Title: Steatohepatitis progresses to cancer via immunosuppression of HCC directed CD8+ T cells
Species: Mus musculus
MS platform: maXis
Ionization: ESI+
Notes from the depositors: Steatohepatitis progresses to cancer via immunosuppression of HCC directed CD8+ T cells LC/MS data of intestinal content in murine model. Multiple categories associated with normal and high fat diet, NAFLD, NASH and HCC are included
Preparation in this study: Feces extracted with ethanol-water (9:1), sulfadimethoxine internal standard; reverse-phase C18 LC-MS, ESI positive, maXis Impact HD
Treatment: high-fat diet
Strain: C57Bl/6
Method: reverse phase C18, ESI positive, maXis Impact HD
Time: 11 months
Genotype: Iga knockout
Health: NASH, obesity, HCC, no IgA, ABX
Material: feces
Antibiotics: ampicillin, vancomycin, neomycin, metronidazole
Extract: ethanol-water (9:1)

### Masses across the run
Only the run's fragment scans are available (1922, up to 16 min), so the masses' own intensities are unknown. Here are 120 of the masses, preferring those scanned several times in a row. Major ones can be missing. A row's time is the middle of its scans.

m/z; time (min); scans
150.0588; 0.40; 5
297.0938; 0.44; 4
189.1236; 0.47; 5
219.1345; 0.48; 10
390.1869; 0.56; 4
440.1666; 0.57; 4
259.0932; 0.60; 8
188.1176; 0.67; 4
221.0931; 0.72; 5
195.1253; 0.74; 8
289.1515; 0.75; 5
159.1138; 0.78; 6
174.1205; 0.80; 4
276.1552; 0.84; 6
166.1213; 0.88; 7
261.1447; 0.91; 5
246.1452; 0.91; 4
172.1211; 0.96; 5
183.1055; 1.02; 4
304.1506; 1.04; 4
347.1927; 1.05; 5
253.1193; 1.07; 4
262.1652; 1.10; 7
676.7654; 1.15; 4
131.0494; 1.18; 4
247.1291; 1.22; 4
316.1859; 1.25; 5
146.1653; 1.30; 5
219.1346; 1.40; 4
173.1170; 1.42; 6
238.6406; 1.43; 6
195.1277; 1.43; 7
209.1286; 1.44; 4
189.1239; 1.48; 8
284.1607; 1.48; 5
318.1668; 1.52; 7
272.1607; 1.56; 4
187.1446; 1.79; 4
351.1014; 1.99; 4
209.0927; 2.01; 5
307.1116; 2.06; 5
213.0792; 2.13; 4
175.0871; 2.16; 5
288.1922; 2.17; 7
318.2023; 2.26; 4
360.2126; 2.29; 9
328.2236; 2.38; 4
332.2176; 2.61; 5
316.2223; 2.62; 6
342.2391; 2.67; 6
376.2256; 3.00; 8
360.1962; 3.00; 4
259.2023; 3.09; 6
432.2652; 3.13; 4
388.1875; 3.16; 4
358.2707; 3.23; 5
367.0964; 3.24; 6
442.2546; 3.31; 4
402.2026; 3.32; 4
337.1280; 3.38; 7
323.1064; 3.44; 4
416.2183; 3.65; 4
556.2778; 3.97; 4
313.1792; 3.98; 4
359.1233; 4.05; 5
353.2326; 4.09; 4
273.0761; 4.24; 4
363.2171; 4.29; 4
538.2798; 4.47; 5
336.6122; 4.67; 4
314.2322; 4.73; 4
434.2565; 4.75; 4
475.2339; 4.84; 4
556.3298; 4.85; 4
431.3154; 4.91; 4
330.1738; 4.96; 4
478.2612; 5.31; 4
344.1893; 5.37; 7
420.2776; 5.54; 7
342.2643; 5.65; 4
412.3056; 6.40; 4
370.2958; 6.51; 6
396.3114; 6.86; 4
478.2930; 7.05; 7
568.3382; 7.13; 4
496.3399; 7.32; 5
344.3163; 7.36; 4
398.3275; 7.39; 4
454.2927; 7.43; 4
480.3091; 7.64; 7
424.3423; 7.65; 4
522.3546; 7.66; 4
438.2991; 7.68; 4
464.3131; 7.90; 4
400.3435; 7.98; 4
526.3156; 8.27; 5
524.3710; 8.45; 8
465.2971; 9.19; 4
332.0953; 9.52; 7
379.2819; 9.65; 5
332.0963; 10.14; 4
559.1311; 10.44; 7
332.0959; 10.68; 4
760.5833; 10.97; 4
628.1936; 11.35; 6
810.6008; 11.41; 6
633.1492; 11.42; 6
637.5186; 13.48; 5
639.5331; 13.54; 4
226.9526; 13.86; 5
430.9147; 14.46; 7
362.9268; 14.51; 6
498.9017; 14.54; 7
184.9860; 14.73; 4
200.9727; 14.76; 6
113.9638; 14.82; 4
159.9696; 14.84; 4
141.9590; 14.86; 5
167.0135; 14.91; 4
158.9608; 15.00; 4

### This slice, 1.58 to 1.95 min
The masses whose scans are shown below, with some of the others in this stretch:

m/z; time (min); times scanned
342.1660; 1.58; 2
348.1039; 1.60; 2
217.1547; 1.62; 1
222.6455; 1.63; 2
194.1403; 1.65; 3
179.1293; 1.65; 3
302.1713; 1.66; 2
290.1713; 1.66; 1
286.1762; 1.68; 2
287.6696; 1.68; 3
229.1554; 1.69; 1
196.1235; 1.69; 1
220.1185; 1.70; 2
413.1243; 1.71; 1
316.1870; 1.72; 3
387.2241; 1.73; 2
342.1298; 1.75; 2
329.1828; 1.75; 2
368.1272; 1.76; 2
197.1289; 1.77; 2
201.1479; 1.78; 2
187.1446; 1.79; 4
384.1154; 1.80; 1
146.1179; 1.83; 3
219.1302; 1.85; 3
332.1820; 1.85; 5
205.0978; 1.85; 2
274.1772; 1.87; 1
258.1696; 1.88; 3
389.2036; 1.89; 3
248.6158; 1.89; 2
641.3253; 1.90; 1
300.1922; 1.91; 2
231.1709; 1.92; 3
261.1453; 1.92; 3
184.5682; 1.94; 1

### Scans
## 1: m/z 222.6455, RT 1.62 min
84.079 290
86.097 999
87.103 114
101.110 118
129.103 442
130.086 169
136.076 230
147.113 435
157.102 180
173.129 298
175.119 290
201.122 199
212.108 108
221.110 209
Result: No confident formula. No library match.

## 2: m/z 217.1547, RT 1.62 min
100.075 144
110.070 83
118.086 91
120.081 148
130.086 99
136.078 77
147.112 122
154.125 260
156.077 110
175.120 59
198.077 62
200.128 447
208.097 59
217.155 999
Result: Likely formula C10H20N2O3 ([M+H]+, ion C10H21N2O3+). Estimated probability 0.93. Class: Carboxylic acids and derivatives.
Chance of each structure for C10H20N2O3 [M+H]+: 2-(5-aminopentanoylamino)-3-methylbutanoic acid, CC(C)C(NC(=O)CCCCN)C(=O)O: 34%; not listed: 66%
Peaks: 217.155 C10H21N2O3+ precursor; 200.128 C10H18NO3+ loss of NH3; 147.112 C6H15N2O2+ loss of C4H6O; 130.086 C6H12NO2+ loss of C4H9NO; 120.081 C8H10N+; 118.086 C5H12NO2+ loss of C5H9NO; 100.075 C5H10NO+ loss of C5H11NO2

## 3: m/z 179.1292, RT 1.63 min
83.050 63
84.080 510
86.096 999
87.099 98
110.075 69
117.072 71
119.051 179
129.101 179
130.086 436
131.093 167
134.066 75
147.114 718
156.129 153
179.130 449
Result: By mass alone: 86.096 C5H12N+, 84.080 C5H10N+. Commonly read as 86.096 (leucine or isoleucine immonium), 84.080 (lysine or pipecolate immonium), though other structures fit. No confident formula. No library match.

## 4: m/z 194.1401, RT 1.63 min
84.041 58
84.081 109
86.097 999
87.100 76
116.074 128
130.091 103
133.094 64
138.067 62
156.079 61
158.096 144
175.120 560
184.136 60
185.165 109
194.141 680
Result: By mass alone: 86.097 C5H12N+. Commonly read as 86.097 (leucine or isoleucine immonium), though other structures fit. No confident formula. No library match.

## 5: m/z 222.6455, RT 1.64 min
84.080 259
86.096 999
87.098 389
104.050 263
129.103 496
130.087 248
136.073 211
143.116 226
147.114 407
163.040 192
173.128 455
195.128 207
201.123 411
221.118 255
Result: No confident formula. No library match.

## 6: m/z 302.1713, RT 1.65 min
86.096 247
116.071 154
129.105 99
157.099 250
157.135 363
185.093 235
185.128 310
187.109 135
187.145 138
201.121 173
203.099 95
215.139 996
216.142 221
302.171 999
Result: Likely formula C13H23N3O5 ([M+H]+, ion C13H24N3O5+). Estimated probability 0.83.
Peaks: 302.171 C13H24N3O5+ precursor; 215.139 C10H19N2O3+ loss of C3H5NO2; 201.121 C9H17N2O3+ loss of C4H7NO2; 187.145 C9H19N2O2+ loss of C4H5NO3; 187.109 C8H15N2O3+ loss of C5H9NO2; 185.128 C9H17N2O2+ loss of C4H7NO3; 185.093 C8H13N2O3+ loss of C5H11NO2; 157.135 C8H17N2O+ loss of C5H7NO4; 157.099 C7H13N2O2+ loss of C6H11NO3; 116.071 C5H10NO2+ loss of C8H14N2O3; 86.096 C5H12N+

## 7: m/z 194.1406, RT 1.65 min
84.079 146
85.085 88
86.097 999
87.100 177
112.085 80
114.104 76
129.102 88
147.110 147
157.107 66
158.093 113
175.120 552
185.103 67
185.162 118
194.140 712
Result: By mass alone: 86.097 C5H12N+. Commonly read as 86.097 (leucine or isoleucine immonium), though other structures fit. Formula candidates: C8H20NO4+, score 0.12. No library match.

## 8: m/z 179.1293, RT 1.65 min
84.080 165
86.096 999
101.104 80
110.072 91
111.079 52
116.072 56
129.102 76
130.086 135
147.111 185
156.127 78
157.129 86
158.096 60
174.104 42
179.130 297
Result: By mass alone: 86.096 C5H12N+, 84.080 C5H10N+. Commonly read as 86.096 (leucine or isoleucine immonium), 84.080 (lysine or pipecolate immonium), though other structures fit. No confident formula. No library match.

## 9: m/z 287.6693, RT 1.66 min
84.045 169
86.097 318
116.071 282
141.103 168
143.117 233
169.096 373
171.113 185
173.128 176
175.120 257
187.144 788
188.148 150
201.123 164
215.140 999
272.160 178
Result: By mass alone: 86.097 C5H12N+. Commonly read as 86.097 (leucine or isoleucine immonium), though other structures fit. No confident formula. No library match.

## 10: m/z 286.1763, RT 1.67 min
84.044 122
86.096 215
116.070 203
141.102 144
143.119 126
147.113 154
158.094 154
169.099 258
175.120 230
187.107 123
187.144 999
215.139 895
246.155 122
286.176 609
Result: The ion is C13H24N3O4+. Estimated probability 0.93.
Peaks: 286.176 C13H24N3O4+ precursor; 215.139 C10H19N2O3+ loss of C3H5NO; 187.144 C9H19N2O2+ loss of C4H5NO2; 187.107 C8H15N2O3+ loss of C5H9NO; 147.113 C6H15N2O2+ loss of C7H9NO2; 143.119 C7H15N2O+ loss of C6H9NO3; 141.102 C7H13N2O+ loss of C6H11NO3; 116.070 C5H10NO2+ loss of C8H14N2O2; 86.096 C5H12N+; 84.044 C4H6NO+

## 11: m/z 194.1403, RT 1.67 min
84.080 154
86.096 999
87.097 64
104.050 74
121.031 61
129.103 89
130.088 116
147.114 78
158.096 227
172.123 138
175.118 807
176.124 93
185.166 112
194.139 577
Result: By mass alone: 86.096 C5H12N+. Commonly read as 86.096 (leucine or isoleucine immonium), though other structures fit. No confident formula. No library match.

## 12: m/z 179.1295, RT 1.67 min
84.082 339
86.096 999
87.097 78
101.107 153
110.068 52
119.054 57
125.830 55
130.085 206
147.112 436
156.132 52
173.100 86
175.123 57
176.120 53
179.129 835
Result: By mass alone: 101.107 C5H13N2+, 86.096 C5H12N+, 84.082 C5H10N+. Commonly read as 86.096 (leucine or isoleucine immonium), 84.082 (lysine or pipecolate immonium), though other structures fit. No confident formula. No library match.

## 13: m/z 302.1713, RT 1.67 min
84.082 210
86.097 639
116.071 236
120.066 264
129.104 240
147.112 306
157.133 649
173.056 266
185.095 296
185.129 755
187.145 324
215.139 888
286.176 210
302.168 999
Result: Likely formula C13H23N3O5 ([M+H]+, ion C13H24N3O5+). Estimated probability 0.83.
Peaks: 215.139 C10H19N2O3+ loss of C3H5NO2; 187.145 C9H19N2O2+ loss of C4H5NO3; 185.129 C9H17N2O2+ loss of C4H7NO3; 173.056 C6H9N2O4+ loss of C7H15NO; 157.133 C8H17N2O+ loss of C5H7NO4; 147.112 C6H15N2O2+ loss of C7H9NO3; 129.104 C6H13N2O+ loss of C7H11NO4; 120.066 C4H10NO3+ loss of C9H14N2O2; 116.071 C5H10NO2+ loss of C8H14N2O3; 86.097 C5H12N+; 84.082 C5H10N+

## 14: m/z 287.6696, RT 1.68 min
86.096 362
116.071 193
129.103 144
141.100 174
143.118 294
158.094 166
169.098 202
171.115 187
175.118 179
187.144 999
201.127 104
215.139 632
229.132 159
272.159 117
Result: By mass alone: 86.096 C5H12N+. Commonly read as 86.096 (leucine or isoleucine immonium), though other structures fit. No confident formula. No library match.

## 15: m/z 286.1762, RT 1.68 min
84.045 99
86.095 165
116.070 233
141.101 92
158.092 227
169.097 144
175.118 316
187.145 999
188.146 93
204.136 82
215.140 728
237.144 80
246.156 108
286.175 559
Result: The ion is C13H24N3O4+. Estimated probability 0.93.
Peaks: 286.175 C13H24N3O4+ precursor; 215.140 C10H19N2O3+ loss of C3H5NO; 187.145 C9H19N2O2+ loss of C4H5NO2; 169.097 C8H13N2O2+ loss of C5H11NO2; 158.092 C6H12N3O2+ loss of C7H12O2; 141.101 C7H13N2O+ loss of C6H11NO3; 116.070 C5H10NO2+ loss of C8H14N2O2; 86.095 C5H12N+; 84.045 C4H6NO+

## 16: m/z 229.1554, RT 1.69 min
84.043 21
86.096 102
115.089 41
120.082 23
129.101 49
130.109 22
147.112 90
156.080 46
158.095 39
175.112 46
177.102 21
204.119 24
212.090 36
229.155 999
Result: Likely formula C11H20N2O3 ([M+H]+, ion C11H21N2O3+). Estimated probability 0.84. Class: Carboxylic acids and derivatives. This scan alone may not settle the call.
Peaks: 229.155 C11H21N2O3+ precursor; 177.102 C10H13N2O+; 158.095 C11H12N+; 147.112 C6H15N2O2+ loss of C5H6O; 129.101 C6H13N2O+ loss of C5H8O2; 120.082 C8H10N+; 86.096 C5H12N+ loss of C6H9NO3; 84.043 C4H6NO+ loss of C7H15NO2

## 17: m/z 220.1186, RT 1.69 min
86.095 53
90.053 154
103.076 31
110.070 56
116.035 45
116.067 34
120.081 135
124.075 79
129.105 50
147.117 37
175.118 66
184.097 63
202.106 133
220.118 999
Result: [M+H]+ of C9H17NO5; best candidate, uncertain: pantothenic acid, CC(C)(CO)C(O)C(=O)NCCC(=O)O. Estimated probability 0.58.
Chance of each structure for C9H17NO5 [M+H]+: pantothenic acid, CC(C)(CO)C(O)C(=O)NCCC(=O)O: 58%; Hyacinthacine c4, CC1C(O)C(O)C2C(O)C(O)C(CO)N12: 5%; CC1(O)CN2CC(O)C(O)C2C(O)C1O: 4%; not listed: 33%
Peaks: 220.118 C9H18NO5+ precursor; 202.106 C9H16NO4+ loss of H2O; 184.097 C9H14NO3+ loss of 2 H2O; 124.075 C7H10NO+; 120.081 C8H10N+; 116.035 C4H6NO3+ loss of C5H12O2; 103.076 C5H11O2+ loss of C4H7NO3; 90.053 C3H8NO2+ loss of C6H10O3; 86.095 C5H12N+ loss of C4H6O5

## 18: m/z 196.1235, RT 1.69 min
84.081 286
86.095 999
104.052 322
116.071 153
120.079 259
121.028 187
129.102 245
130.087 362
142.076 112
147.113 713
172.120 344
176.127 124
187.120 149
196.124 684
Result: No confident formula. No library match.

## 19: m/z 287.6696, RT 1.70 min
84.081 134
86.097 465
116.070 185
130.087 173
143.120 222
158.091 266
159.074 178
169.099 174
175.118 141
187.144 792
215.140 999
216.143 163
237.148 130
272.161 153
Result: By mass alone: 86.097 C5H12N+, 84.081 C5H10N+. Commonly read as 86.097 (leucine or isoleucine immonium), though other structures fit. No confident formula. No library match.

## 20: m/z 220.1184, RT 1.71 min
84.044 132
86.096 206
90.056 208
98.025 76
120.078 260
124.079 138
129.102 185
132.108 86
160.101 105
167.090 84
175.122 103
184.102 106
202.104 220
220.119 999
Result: Best ion formula, uncertain: C9H18NO5+. Estimated probability 0.86.
Chance of each structure for C9H17NO5 [M+H]+: pantothenic acid, CC(C)(CO)C(O)C(=O)NCCC(=O)O: 35%; Hyacinthacine c4, CC1C(O)C(O)C2C(O)C(O)C(CO)N12: 4%; Hyacinthacine c2, OCC1CC(O)C2C(O)C(O)C(CO)N12: 3%; not listed: 58%
Peaks: 220.119 C9H18NO5+ precursor; 167.090 C6H15O5+ loss of C3H3N; 98.025 C4H4NO2+; 90.056 C3H8NO2+ loss of C6H10O3; 86.096 C5H12N+ loss of C4H6O5; 84.044 C4H6NO+ loss of C5H12O4

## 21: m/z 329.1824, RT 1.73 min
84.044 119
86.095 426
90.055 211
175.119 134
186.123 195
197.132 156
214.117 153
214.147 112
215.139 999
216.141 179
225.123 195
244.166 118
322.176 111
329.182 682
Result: Best ion formula, uncertain: C14H25N4O5+. Estimated probability 0.81.
Chance of each structure: Asn-Ile-Thr, CCC(C)C(NC(=O)C(N)CC(N)=O)C(=O)NC(C(=O)O)C(C)O as [M+H-H2O]+: 11%; C=C(NC(=O)C(NC(=O)C(N)CCC(=O)O)C(C)CC)C(N)=O as [M+H]+ (in silico): 4%; C=C(NC(=O)C(CCC(=O)O)NC(=O)C(N)CC(C)C)C(N)=O as [M+H]+ (in silico): 4%; not listed: 81%
Peaks: 329.182 C14H25N4O5+ precursor; 244.166 C11H22N3O3+ loss of C3H3NO2; 225.123 C11H17N2O3+ loss of C3H8N2O2; 215.139 C10H19N2O3+ loss of C4H6N2O2; 214.117 C9H16N3O3+ loss of C5H9NO2; 186.123 C8H16N3O2+ loss of C6H9NO3; 175.119 C6H15N4O2+ loss of C8H10O3; 90.055 C3H8NO2+; 86.095 C5H12N+; 84.044 C4H6NO+

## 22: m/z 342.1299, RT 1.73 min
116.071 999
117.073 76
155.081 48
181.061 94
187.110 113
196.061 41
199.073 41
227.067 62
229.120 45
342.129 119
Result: Best ion formula, uncertain: C14H20N3O7+. Estimated probability 0.53.
Chance of each structure: Glu-Asp-Pro, NC(CCC(=O)O)C(=O)NC(CC(=O)O)C(=O)N1CCCC1C(=O)O as [M+H-H2O]+: 9%; O=C(O)CC(NC(=O)C1CCC(=O)N1)C(=O)N1CCCC1C(=O)O as [M+H]+ (in silico): 3%; not listed: 88%
Peaks: 342.129 C14H20N3O7+ precursor; 227.067 C9H11N2O5+ loss of C5H9NO2; 199.073 C8H11N2O4+ loss of C6H9NO3; 196.061 C9H10NO4+ loss of C5H10N2O3; 181.061 C8H9N2O3+ loss of C6H11NO4; 155.081 C7H11N2O2+ loss of C7H9NO5; 116.071 C5H10NO2+

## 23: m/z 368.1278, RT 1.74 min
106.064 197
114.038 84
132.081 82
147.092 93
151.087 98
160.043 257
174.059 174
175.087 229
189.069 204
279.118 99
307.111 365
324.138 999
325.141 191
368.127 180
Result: [M+H]+ of C16H21N3O5S; a weak lead is CC1(C)SC(C(NC(=O)C(N)c2ccccc2)C(=O)O)NC1C(=O)O or something close to it. Estimated probability 0.50.
Peaks: 368.127 C16H22N3O5S+ precursor; 324.138 C15H22N3O3S+ loss of CO2; 307.111 C15H19N2O3S+ loss of CH3NO2; 279.118 C14H19N2O2S+ loss of C2H3NO3; 175.087 C10H11N2O+ loss of C6H11NO4S; 174.059 C7H12NO2S+ loss of C9H10N2O3; 160.043 C6H10NO2S+; 151.087 C8H11N2O+; 147.092 C9H11N2+; 132.081 C9H10N+; 114.038 C5H8NS+; 106.064 C7H8N+

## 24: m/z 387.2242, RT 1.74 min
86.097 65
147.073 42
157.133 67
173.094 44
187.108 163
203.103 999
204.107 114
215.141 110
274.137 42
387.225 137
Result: Likely formula C17H30N4O6 ([M+H]+, ion C17H31N4O6+). Estimated probability 0.96. Class: Polypeptides.
Chance of each structure for C17H30N4O6 [M+H]+: CC(C)CC(N)C(=O)NC(C)C(=O)N1CCCC1C(=O)NC(CO)C(=O)O (in silico): 7%; CCC(C)C(N)C(=O)NC(C)C(=O)N1CCCC1C(=O)NC(CO)C(=O)O (in silico): 5%; not listed: 88%
Peaks: 387.225 C17H31N4O6+ precursor; 215.141 C15H19O+; 203.103 C8H15N2O4+ loss of C9H16N2O2; 187.108 C8H15N2O3+; 157.133 C8H17N2O+; 86.097 C5H12N+

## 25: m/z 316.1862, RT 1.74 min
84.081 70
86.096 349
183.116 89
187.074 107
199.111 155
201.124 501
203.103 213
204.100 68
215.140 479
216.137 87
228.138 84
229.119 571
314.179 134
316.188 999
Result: Likely formula C14H25N3O5 ([M+H]+, ion C14H26N3O5+). This scan alone may not settle the call. Estimated probability 0.77.
Chance of each structure for C14H25N3O5 [M+H]+: Ser-Leu-Pro, CC(C)CC(NC(=O)C(N)CO)C(=O)N1CCCC1C(=O)O: 4%; Ser-Ile-Pro, CCC(C)C(NC(=O)C(N)CO)C(=O)N1CCCC1C(=O)O: 4%; Leu-Ser-Pro, CC(C)CC(N)C(=O)NC(CO)C(=O)N1CCCC1C(=O)O: 3%; not listed: 89%
Peaks: 316.188 C14H26N3O5+ precursor; 229.119 C10H17N2O4+ loss of C4H9NO; 215.140 C10H19N2O3+ loss of C4H7NO2; 203.103 C8H15N2O4+ loss of C6H11NO; 201.124 C9H17N2O3+ loss of C5H9NO2; 187.074 C12H11O2+; 86.096 C5H12N+; 84.081 C5H10N+

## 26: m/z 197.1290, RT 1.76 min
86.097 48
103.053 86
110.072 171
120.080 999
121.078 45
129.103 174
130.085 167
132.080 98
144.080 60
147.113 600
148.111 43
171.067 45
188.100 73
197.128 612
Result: Best ion formula, uncertain: C10H17N2O2+. Estimated probability 0.61.
Peaks: 197.128 C10H17N2O2+ precursor; 147.113 C6H15N2O2+ loss of C4H2; 144.080 C10H10N+ loss of 2 H2O + NH3; 132.080 C9H10N+; 130.085 C6H12NO2+ loss of C4H5N; 129.103 C6H13N2O+ loss of C4H4O; 120.080 C8H10N+ loss of C2H7NO2; 103.053 C8H7+; 86.097 C5H12N+ loss of C5H5NO2

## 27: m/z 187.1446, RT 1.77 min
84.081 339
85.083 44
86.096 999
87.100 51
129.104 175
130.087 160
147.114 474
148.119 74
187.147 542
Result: By mass alone: 129.104 C6H13N2O+, 86.096 C5H12N+, 84.081 C5H10N+. Commonly read as 86.096 (leucine or isoleucine immonium), 84.081 (lysine or pipecolate immonium), though other structures fit. Formula candidates: C9H19N2O2+, score 0.38. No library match.

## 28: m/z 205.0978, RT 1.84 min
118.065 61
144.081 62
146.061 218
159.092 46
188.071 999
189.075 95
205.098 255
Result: Tryptophan, C11H12N2O2, [M+H]+, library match (level 2). SMILES NC(Cc1c[nH]c2ccccc12)C(=O)O Alternative with the same formula: O=C(O)CNCc1c[nH]c2ccccc12. Belongs to Organoheterocyclic compounds > Indoles and derivatives.
Peaks: 205.098 C11H13N2O2+ precursor; 188.071 C11H10NO2+ loss of NH3; 159.092 C10H11N2+ loss of CH2O2; 146.061 C9H8NO+ loss of C2H5NO; 144.081 C10H10N+ loss of CH3NO2; 118.065 C8H8N+ loss of C3H5NO2

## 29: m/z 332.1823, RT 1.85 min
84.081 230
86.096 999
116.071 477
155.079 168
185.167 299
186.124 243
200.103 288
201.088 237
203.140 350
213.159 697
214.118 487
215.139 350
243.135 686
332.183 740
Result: Likely formula C14H25N3O6 ([M+H]+, ion C14H26N3O6+). Estimated probability 0.93.
Peaks: 332.183 C14H26N3O6+ precursor; 243.135 C11H19N2O4+ loss of C3H7NO2; 215.139 C10H19N2O3+ loss of C4H7NO3; 214.118 C9H16N3O3+ loss of C5H10O3; 213.159 C11H21N2O2+ loss of C3H5NO4; 203.140 C9H19N2O3+ loss of C5H7NO3; 201.088 C8H13N2O4+ loss of C6H13NO2; 200.103 C8H14N3O3+ loss of C6H12O3; 186.124 C8H16N3O2+ loss of C6H10O4; 116.071 C5H10NO2+; 86.096 C5H12N+; 84.081 C5H10N+

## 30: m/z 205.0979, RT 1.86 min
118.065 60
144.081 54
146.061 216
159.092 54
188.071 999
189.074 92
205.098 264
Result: Tryptophan, C11H12N2O2, [M+H]+, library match (level 2). SMILES NC(Cc1c[nH]c2ccccc12)C(=O)O The spectrum does not separate it from O=C(O)CNCc1c[nH]c2ccccc12. (Organoheterocyclic compounds / Indoles and derivatives).
Peaks: 205.098 C11H13N2O2+ precursor; 188.071 C11H10NO2+ loss of NH3; 159.092 C10H11N2+ loss of CH2O2; 146.061 C9H8NO+ loss of C2H5NO; 144.081 C10H10N+ loss of CH3NO2; 118.065 C8H8N+ loss of C3H5NO2

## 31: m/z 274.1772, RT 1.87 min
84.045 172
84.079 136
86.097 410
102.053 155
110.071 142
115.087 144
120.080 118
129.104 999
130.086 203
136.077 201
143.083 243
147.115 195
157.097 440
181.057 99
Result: Likely formula C12H23N3O4 ([M+H]+, ion C12H24N3O4+). Estimated probability 0.95.
Peaks: 157.097 C7H13N2O2+ loss of C5H11NO2; 136.077 C8H10NO+; 130.086 C6H12NO2+ loss of C6H12N2O2; 129.104 C6H13N2O+ loss of C6H11NO3; 120.080 C8H10N+; 115.087 C5H11N2O+ loss of C7H13NO3; 110.071 C5H8N3+ loss of C7H16O4; 86.097 C5H12N+ loss of C7H12N2O4; 84.079 C5H10N+ loss of C7H14N2O4; 84.045 C4H6NO+ loss of C8H18N2O3

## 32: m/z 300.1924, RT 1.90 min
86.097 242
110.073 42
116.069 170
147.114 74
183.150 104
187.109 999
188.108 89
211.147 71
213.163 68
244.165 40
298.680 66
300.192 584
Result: Likely formula C14H25N3O4 ([M+H]+, ion C14H26N3O4+). Estimated probability 0.94.
Peaks: 300.192 C14H26N3O4+ precursor; 244.165 C11H22N3O3+ loss of C3H4O; 188.108 C12H14NO+; 187.109 C8H15N2O3+ loss of C6H11NO; 183.150 C10H19N2O+ loss of C4H7NO3; 147.114 C6H15N2O2+ loss of C8H11NO2; 116.069 C5H10NO2+ loss of C9H16N2O2; 86.097 C5H12N+

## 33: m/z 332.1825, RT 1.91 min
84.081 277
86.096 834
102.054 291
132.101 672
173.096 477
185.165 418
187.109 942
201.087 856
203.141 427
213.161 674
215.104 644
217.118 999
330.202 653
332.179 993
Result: Likely formula C14H25N3O6 ([M+H]+, ion C14H26N3O6+). Estimated probability 0.98.
Peaks: 332.179 C14H26N3O6+ precursor; 217.118 C9H17N2O4+ loss of C5H9NO2; 215.104 C9H15N2O4+ loss of C5H11NO2; 213.161 C11H21N2O2+ loss of C3H5NO4; 203.141 C9H19N2O3+ loss of C5H7NO3; 201.087 C8H13N2O4+ loss of C6H13NO2; 187.109 C8H15N2O3+ loss of C6H11NO3; 185.165 C10H21N2O+ loss of C4H5NO5; 173.096 C12H13O+; 132.101 C6H14NO2+; 102.054 C4H8NO2+; 86.096 C5H12N+; 84.081 C5H10N+

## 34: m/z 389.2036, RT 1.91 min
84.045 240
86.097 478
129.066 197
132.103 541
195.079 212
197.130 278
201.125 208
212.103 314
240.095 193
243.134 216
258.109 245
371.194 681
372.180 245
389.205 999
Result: Likely formula C16H28N4O7 ([M+H]+, ion C16H29N4O7+). Estimated probability 0.97.
Peaks: 389.205 C16H29N4O7+ precursor; 372.180 C16H26N3O7+ loss of NH3; 371.194 C16H27N4O6+ loss of H2O; 258.109 C10H16N3O5+ loss of C6H13NO2; 243.134 C11H19N2O4+ loss of C5H10N2O3; 212.103 C9H14N3O3+ loss of C7H15NO4; 201.125 C9H17N2O3+ loss of C7H12N2O4; 197.130 C10H17N2O2+ loss of C6H12N2O5; 132.103 C6H14NO2+; 129.066 C5H9N2O2+; 86.097 C5H12N+; 84.045 C4H6NO+

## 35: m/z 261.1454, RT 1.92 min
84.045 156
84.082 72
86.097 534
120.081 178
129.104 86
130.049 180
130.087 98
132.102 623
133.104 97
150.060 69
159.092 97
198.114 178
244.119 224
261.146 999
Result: Tentative: gamma-Glutamylleucine (C11H20N2O5, [M+H]+), CC(C)CC(NC(=O)CCC(N)C(=O)O)C(=O)O, or a close isomer.
Peaks: 261.146 C11H21N2O5+ precursor; 244.119 C11H18NO5+ loss of NH3; 198.114 C10H16NO3+ loss of CH5NO2; 132.102 C6H14NO2+ loss of C5H7NO3; 130.049 C5H8NO3+ loss of C6H13NO2; 86.097 C5H12N+ loss of C6H9NO5; 84.045 C4H6NO+ loss of C7H15NO4

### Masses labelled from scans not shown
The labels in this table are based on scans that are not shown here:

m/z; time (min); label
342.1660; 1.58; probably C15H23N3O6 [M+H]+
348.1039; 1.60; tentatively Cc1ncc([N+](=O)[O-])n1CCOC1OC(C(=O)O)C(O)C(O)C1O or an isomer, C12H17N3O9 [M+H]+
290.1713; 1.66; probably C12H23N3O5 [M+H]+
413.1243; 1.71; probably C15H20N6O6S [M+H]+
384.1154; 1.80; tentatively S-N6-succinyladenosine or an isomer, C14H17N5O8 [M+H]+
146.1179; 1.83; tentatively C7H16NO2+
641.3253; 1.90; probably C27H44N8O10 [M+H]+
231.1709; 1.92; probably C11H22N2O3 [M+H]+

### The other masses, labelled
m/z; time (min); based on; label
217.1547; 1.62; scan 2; probably C10H20N2O3 [M+H]+
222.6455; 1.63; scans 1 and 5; not assigned
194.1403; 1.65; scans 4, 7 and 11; not assigned
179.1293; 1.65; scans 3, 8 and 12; not assigned
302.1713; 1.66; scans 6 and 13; probably C13H23N3O5 [M+H]+
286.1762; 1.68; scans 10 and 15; C13H24N3O4+
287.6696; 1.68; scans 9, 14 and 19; not assigned
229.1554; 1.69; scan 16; probably C11H20N2O3 [M+H]+
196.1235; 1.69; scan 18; not assigned
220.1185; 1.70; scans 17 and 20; tentatively pantothenic acid, C9H17NO5 [M+H]+
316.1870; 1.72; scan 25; probably C14H25N3O5 [M+H]+
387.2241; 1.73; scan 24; probably C17H30N4O6 [M+H]+
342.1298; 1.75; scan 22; tentatively C14H20N3O7+
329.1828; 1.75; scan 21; tentatively C14H25N4O5+
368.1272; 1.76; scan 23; tentatively CC1(C)SC(C(NC(=O)C(N)c2ccccc2)C(=O)O)NC1C(=O)O or an isomer, C16H21N3O5S [M+H]+
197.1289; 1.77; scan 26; tentatively C10H17N2O2+
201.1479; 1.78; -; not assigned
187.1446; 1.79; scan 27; not assigned
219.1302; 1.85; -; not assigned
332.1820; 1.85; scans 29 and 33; probably C14H25N3O6 [M+H]+
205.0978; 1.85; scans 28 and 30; putatively Tryptophan or an isomer, C11H12N2O2 [M+H]+
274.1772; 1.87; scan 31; probably C12H23N3O4 [M+H]+
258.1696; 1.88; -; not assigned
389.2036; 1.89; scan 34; probably C16H28N4O7 [M+H]+
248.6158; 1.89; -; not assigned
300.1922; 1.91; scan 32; probably C14H25N3O4 [M+H]+
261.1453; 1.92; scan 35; tentatively gamma-Glutamylleucine or an isomer, C11H20N2O5 [M+H]+
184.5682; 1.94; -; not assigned